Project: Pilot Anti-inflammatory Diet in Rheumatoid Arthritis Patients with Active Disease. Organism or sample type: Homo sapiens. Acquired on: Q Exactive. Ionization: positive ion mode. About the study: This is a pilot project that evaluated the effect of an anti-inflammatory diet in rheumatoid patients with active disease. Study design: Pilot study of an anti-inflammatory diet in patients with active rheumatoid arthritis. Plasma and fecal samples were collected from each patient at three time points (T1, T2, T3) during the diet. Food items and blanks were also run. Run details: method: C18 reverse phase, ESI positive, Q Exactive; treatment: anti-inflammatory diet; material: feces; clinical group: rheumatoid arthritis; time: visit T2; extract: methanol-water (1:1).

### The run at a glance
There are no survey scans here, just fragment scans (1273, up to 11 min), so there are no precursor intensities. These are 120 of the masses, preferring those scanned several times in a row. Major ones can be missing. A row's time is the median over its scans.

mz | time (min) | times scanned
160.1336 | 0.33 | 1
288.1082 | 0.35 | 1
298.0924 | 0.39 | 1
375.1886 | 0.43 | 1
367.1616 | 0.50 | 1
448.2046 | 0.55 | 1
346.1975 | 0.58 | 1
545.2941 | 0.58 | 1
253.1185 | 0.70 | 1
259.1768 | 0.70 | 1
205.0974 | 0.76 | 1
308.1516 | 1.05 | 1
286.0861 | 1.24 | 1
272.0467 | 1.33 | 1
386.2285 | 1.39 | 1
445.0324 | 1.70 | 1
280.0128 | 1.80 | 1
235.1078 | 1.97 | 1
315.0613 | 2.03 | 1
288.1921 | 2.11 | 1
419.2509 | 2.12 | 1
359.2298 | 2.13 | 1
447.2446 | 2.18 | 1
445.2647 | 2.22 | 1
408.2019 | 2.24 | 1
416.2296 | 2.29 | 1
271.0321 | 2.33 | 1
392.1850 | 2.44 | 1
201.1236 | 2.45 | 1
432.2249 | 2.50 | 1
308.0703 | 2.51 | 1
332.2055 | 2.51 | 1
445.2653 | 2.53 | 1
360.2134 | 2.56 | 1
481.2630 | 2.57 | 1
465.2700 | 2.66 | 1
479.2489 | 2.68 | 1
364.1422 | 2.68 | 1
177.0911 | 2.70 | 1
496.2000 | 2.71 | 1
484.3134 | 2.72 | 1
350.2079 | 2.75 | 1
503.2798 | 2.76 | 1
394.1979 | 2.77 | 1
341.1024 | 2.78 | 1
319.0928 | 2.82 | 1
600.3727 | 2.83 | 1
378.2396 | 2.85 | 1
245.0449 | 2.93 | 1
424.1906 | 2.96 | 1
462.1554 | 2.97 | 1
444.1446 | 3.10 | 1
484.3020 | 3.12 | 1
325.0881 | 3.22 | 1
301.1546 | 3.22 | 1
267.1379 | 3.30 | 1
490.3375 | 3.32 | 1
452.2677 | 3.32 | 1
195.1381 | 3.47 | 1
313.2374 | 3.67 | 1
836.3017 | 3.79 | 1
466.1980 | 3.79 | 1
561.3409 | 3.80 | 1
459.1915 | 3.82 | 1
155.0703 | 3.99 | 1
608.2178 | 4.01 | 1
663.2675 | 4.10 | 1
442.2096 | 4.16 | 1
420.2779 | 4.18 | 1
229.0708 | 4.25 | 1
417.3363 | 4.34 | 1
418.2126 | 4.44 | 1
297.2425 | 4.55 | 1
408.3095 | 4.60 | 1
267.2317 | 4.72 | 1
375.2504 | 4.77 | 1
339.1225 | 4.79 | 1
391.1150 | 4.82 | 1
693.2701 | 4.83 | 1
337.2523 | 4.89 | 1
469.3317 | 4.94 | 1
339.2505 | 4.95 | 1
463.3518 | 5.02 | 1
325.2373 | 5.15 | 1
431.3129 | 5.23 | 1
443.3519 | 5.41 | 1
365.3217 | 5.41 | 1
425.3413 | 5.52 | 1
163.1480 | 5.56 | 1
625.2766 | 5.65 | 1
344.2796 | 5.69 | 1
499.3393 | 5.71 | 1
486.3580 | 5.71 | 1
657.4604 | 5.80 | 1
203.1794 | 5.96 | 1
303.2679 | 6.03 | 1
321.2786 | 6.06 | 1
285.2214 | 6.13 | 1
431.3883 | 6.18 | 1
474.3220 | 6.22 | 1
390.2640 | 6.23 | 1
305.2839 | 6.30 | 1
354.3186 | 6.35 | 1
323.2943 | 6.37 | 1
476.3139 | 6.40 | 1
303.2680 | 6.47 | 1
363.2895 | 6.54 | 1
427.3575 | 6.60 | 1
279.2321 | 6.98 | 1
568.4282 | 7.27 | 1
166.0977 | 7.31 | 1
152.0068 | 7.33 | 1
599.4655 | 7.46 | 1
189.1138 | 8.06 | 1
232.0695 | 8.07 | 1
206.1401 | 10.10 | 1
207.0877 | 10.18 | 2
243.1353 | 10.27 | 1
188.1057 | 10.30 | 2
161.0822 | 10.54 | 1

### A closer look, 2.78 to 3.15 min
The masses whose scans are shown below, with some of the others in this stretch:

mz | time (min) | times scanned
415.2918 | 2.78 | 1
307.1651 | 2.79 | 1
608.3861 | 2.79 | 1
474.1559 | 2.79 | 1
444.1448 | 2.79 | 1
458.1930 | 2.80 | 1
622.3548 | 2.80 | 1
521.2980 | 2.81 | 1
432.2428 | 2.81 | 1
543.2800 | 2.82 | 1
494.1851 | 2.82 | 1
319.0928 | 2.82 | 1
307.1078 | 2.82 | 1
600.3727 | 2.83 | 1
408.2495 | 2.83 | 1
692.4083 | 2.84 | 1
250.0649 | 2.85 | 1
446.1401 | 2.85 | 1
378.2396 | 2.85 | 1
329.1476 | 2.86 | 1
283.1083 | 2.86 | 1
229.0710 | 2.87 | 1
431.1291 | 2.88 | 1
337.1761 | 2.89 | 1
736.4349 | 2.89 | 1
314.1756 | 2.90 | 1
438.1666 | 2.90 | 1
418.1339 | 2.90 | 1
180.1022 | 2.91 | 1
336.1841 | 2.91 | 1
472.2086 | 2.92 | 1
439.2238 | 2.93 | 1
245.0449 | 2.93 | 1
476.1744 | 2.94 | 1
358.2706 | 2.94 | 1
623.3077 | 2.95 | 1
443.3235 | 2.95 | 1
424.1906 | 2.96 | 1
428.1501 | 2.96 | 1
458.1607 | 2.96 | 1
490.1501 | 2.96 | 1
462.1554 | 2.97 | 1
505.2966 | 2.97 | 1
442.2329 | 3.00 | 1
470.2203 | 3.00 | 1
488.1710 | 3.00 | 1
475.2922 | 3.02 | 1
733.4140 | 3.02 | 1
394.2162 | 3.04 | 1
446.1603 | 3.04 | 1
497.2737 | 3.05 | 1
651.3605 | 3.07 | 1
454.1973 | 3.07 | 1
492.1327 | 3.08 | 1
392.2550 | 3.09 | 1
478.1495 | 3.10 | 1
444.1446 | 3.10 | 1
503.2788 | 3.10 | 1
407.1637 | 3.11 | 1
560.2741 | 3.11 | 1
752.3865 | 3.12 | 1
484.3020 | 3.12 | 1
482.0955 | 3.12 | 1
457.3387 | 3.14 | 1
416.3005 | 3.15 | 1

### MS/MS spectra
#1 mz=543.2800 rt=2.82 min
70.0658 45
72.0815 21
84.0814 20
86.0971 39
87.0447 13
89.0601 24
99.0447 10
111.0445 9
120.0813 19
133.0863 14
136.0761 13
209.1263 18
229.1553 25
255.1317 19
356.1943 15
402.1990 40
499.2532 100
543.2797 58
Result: Likely formula C26H40N4O7 ([M+Na]+, ion C26H40N4NaO7+). Estimated probability 0.92. Likely class: Carboxylic acids and derivatives. This ion alone may not settle the call.

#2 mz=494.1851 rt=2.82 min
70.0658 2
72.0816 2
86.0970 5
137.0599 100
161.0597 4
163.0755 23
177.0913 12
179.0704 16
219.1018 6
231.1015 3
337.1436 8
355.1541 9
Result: Formula candidates: C24H32NO8S+ 0.62. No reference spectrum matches.

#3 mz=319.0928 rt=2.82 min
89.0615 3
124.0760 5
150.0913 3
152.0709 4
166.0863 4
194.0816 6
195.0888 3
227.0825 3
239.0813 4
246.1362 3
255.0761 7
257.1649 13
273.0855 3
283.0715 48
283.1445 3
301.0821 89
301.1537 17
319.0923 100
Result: Ion formula C15H15N2O6+; adduct and structure open. Estimated probability 0.99.

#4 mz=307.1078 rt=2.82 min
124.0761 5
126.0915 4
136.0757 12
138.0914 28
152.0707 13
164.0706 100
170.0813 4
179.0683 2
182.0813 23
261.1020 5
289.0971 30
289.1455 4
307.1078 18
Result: Ion formula C18H15N2O3+; adduct and structure open. Estimated probability 0.99.

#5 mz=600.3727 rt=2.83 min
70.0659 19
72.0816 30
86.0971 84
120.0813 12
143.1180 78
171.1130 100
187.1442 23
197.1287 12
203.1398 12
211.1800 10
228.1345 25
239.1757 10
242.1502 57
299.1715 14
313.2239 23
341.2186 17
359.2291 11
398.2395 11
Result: Likely formula C27H49N7O8 ([M+H]+, ion C27H50N7O8+). Estimated probability 0.90.

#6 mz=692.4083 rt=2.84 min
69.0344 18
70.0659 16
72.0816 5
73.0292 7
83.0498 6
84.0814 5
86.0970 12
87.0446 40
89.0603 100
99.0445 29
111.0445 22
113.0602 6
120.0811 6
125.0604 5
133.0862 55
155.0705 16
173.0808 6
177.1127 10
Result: Likely formula C30H58O16 ([M+NH4]+, ion C30H62NO16+). Estimated probability 0.95.
Ranked candidates for C30H58O16 [M+NH4]+:
  OCCOCCOCCOCCOCCOCCOC1COC2C(OCCOCCOCCOCCOCCOCCO)COC12 (in silico), p=0.13
  O=C(O)CCCCC(=O)OCCOCCOCCOCCOCCOCCOCCOCCOCCOCCOCCOCCO, p=0.05
  O=C(CCCCC(=O)OCCOCCOCCOCCOCCOCCO)OCCOCCOCCOCCOCCOCCO (in silico), p=0.03
  none of these, p=0.79

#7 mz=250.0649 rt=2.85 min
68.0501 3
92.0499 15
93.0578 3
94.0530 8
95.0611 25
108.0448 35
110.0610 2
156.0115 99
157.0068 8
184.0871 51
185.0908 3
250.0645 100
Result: [M+H]+ of Sulfapyridine (C11H11N3O2S); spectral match. Nc1ccc(S(=O)(=O)Nc2ccccn2)cc1

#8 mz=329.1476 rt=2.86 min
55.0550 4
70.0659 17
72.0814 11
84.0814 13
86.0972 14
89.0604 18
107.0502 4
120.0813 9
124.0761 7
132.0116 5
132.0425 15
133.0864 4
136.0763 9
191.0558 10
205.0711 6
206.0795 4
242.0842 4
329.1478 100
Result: Ion formula C16H22N2NaO4+; adduct and structure open. This ion alone may not settle the call. Estimated probability 0.90.

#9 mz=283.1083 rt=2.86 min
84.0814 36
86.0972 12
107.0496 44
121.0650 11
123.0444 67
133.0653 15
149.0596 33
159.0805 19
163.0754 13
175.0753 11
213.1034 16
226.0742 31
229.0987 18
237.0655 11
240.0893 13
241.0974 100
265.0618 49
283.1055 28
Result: Losses from the precursor: C2H2O to 241.0974. Ion formula probably C16H15N2O3+. This spectrum alone may not be enough to confirm it. Estimated probability 0.71.

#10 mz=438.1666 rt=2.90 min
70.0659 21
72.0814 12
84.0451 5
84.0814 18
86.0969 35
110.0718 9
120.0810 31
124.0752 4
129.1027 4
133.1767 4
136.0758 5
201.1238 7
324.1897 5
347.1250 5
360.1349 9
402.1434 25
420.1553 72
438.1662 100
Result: Ion formula C23H24N3O6+; adduct and structure open. This ion alone may not settle the call. Estimated probability 0.90.

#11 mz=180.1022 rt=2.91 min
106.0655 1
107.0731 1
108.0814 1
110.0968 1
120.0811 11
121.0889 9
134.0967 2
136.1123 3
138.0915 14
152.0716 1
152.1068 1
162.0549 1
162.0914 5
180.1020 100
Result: Ion formula C10H14NO2+; adduct and structure open. Estimated probability 0.99.

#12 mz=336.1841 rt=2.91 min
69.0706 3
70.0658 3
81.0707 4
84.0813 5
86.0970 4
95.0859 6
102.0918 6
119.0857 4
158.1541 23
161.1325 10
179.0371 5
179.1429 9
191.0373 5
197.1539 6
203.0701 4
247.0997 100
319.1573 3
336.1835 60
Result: Tentative: Hydroxychloroquine (C18H26ClN3O, [M+H]+), C(O)CN(CC)CCCC(C)Nc1ccnc2cc(Cl)ccc12, or a close isomer.

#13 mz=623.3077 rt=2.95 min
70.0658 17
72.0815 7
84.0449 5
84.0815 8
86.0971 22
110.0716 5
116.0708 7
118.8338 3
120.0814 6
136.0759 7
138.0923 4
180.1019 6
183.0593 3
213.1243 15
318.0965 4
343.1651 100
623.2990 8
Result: By mass alone: 116.0708 C5H10NO2+, 86.0971 C5H12N+, 84.0815 C5H10N+, 72.0815 C4H10N+, 70.0658 C4H8N+. Formula: undetermined. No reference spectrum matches.

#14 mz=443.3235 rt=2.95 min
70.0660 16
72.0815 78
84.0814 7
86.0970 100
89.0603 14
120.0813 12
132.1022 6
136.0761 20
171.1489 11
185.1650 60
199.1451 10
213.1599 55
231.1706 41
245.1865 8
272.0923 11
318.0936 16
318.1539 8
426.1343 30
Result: Likely formula C22H42N4O5 ([M+H]+, ion C22H43N4O5+). Estimated probability 0.95. Likely class: Polypeptides.

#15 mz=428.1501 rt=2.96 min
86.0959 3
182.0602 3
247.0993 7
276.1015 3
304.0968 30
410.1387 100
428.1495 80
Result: Ion formula probably C26H22NO5+. Estimated probability 0.66.

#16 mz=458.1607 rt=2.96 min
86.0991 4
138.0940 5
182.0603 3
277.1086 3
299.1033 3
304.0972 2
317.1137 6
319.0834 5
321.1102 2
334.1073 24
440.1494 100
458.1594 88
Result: Formula candidates: C19H28N3O8S+ 0.09. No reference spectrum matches.

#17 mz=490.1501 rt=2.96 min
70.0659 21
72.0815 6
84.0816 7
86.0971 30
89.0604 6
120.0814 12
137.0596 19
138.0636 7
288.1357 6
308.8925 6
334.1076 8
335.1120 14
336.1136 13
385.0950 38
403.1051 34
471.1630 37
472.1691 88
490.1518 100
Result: By mass alone: 120.0814 C8H10N+, 89.0604 C4H9O2+, 86.0971 C5H12N+, 84.0816 C5H10N+, 70.0659 C4H8N+. Formula: undetermined. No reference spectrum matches.

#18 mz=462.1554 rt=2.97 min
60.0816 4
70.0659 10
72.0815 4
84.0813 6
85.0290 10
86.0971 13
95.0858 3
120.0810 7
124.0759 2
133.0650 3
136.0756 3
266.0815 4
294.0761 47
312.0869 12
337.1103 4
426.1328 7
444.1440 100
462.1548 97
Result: Precursor ion composition C26H24NO7+; no structure assigned.

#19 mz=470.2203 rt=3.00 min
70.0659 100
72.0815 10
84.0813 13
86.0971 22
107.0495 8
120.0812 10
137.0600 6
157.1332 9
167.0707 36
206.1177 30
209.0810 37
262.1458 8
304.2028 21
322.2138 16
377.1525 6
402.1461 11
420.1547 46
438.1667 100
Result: By mass alone: 120.0812 C8H10N+, 86.0971 C5H12N+, 84.0813 C5H10N+, 72.0815 C4H10N+, 70.0659 C4H8N+. Formula: undetermined. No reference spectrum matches.

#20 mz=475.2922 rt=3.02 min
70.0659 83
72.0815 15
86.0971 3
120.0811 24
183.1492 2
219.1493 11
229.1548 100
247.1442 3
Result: Ion formula C25H39N4O5+; adduct and structure open. Estimated probability 1.00.

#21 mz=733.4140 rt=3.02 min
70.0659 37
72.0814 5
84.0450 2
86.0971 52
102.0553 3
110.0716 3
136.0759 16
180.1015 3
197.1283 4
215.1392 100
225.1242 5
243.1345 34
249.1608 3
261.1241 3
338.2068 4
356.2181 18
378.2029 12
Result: By mass alone: 136.0759 C8H10NO+, 86.0971 C5H12N+, 72.0814 C4H10N+, 70.0659 C4H8N+. Formula: undetermined. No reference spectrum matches.

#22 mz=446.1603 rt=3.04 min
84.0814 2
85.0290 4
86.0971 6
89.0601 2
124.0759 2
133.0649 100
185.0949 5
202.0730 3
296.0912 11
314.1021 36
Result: By mass alone: 86.0971 C5H12N+. Formula: undetermined. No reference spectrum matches.

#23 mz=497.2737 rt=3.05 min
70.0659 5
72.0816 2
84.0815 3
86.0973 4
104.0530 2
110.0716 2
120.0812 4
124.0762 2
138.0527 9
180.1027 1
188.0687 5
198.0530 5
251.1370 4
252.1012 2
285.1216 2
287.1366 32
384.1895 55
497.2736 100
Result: Likely formula C25H38N4O5 ([M+Na]+, ion C25H38N4NaO5+). Estimated probability 0.97. Likely class: Polypeptides.
Ranked candidates for C25H38N4O5 [M+Na]+:
  CCC(C)C(NC(=O)C1CCCN1C(=O)C(Cc1ccccc1)NC(=O)C(N)C(C)C)C(=O)O (in silico), p=0.07
  CC(C)CC(NC(=O)C1CCCN1C(=O)C(Cc1ccccc1)NC(=O)C(N)C(C)C)C(=O)O (in silico), p=0.06
  none of these, p=0.87

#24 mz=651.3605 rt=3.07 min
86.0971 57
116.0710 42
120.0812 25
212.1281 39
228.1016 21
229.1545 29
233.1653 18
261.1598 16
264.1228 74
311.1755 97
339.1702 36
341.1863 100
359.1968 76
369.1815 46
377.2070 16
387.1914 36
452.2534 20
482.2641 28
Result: Ion formula probably C32H51N4O10+. Estimated probability 0.64.

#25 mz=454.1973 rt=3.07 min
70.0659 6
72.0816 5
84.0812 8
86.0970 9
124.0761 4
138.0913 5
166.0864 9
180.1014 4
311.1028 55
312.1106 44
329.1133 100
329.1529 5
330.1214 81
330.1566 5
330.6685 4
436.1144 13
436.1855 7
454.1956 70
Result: Ion formula probably C24H28N3O6+. This ion alone may not settle the call. Estimated probability 0.63.

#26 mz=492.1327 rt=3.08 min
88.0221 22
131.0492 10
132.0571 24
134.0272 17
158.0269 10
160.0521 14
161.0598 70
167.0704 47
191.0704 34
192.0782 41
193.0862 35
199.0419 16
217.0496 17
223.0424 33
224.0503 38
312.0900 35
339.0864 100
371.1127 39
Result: Formula candidates: C23H26NO9S+ 0.71. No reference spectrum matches.

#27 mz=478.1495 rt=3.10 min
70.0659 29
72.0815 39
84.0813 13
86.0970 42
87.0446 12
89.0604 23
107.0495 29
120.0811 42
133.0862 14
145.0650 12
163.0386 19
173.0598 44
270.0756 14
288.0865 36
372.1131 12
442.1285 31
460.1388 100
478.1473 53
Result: Losses from the precursor: H2O to 460.1388, 2 H2O to 442.1285. By mass alone: 120.0811 C8H10N+, 107.0495 C7H7O+, 86.0970 C5H12N+, 72.0815 C4H10N+, 70.0659 C4H8N+. Formula candidates: C18H28N3O10S+ 0.67. Top candidate: [M+H]+ of C18H27N3O10S. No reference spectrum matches.

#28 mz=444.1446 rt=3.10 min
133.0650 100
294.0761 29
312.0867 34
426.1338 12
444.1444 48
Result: Formula only (level 4): ion C26H22NO6+; adduct uncertain.

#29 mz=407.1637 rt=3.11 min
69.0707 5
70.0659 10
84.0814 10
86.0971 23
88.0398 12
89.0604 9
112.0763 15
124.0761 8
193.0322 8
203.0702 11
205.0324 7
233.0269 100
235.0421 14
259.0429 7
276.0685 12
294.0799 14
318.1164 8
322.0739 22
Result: Likely formula C20H26N2O5S ([M+H]+, ion C20H27N2O5S+). Estimated probability 0.94. Likely class: Carboxylic acids and derivatives.

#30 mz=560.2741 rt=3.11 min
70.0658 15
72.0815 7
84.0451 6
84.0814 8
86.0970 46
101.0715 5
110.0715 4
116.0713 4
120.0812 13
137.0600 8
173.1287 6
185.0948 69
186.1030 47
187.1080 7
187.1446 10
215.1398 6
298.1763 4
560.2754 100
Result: By mass alone: 120.0812 C8H10N+, 86.0970 C5H12N+, 84.0814 C5H10N+, 72.0815 C4H10N+, 70.0658 C4H8N+. Formula: undetermined. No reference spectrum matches.

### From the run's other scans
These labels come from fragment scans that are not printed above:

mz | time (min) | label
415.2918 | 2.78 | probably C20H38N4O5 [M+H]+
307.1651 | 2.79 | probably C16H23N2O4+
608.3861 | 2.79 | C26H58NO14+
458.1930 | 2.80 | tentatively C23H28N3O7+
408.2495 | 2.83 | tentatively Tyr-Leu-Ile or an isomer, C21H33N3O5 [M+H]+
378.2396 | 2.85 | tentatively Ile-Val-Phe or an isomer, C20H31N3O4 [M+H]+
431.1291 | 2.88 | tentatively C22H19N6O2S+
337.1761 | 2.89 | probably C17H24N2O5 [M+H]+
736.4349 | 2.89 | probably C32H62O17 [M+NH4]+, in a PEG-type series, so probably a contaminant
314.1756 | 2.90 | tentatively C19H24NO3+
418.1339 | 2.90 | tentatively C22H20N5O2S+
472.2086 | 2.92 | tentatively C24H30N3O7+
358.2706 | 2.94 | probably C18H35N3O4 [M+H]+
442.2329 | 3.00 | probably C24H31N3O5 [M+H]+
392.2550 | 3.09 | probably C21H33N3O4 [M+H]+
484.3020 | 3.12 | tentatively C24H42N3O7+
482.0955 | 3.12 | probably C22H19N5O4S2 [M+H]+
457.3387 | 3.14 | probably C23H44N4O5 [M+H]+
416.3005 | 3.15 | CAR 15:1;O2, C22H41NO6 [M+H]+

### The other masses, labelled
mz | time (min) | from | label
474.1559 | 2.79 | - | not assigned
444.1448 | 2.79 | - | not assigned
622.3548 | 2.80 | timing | probably [M+Na]+ of the molecule that gives 600.3727 (C27H49N7O8)
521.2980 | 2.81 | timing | probably [M+H]+ of the molecule that gives 543.2800 (C26H40N4O7)
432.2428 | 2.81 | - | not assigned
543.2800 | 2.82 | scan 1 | probably C26H40N4O7 [M+Na]+
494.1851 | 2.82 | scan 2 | not assigned
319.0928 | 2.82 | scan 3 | C15H15N2O6+
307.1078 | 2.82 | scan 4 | C18H15N2O3+
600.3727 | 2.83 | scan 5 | probably C27H49N7O8 [M+H]+
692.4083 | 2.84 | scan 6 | probably C30H58O16 [M+NH4]+, in a PEG-type series, so probably a contaminant
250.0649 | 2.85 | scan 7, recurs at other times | putatively Sulfapyridine, C11H11N3O2S [M+H]+, often an added standard (perhaps background, or a peak's tail)
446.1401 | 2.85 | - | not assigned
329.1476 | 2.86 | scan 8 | probably C16H22N2NaO4+
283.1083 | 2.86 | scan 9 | tentatively C16H15N2O3+
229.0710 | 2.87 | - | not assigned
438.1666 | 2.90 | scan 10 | probably C23H24N3O6+
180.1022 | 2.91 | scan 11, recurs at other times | C10H14NO2+ (perhaps background, or a peak's tail)
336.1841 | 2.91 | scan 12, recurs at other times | tentatively Hydroxychloroquine or an isomer, C18H26ClN3O [M+H]+ (perhaps background, or a peak's tail)
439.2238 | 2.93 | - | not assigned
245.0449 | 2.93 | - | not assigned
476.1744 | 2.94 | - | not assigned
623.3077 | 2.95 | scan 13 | not assigned
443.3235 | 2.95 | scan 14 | probably C22H42N4O5 [M+H]+
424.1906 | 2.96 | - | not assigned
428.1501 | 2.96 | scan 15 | tentatively C26H22NO5+
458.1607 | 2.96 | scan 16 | not assigned
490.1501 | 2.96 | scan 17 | not assigned
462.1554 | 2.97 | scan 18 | C26H24NO7+
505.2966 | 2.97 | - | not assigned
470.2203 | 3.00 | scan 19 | not assigned
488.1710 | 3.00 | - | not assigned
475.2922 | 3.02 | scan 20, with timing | probably [M+H]+ of the molecule that gives 497.2737 (C25H38N4O5)
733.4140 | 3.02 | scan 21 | not assigned
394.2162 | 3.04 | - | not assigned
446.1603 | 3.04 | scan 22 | not assigned
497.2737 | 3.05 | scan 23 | probably C25H38N4O5 [M+Na]+
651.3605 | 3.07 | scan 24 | tentatively C32H51N4O10+
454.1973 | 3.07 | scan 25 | tentatively C24H28N3O6+
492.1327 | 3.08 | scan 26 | not assigned
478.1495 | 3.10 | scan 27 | not assigned
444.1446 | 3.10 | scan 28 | C26H22NO6+
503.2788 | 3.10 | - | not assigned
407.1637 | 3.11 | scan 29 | probably C20H26N2O5S [M+H]+
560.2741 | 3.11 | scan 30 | not assigned
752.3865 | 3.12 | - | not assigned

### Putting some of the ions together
- At 2.82 min, 2 masses probably come from one molecule, C26H40N4O7: 543.2800 [M+Na]+ and 521.2980 [M+H]+.
- At 2.83 min, 2 masses probably come from one molecule, C27H49N7O8: 600.3727 [M+H]+ and 622.3548 [M+Na]+.
- At 3.05 min, 2 masses probably come from one molecule, C25H38N4O5: 497.2737 [M+Na]+ and 475.2922 [M+H]+.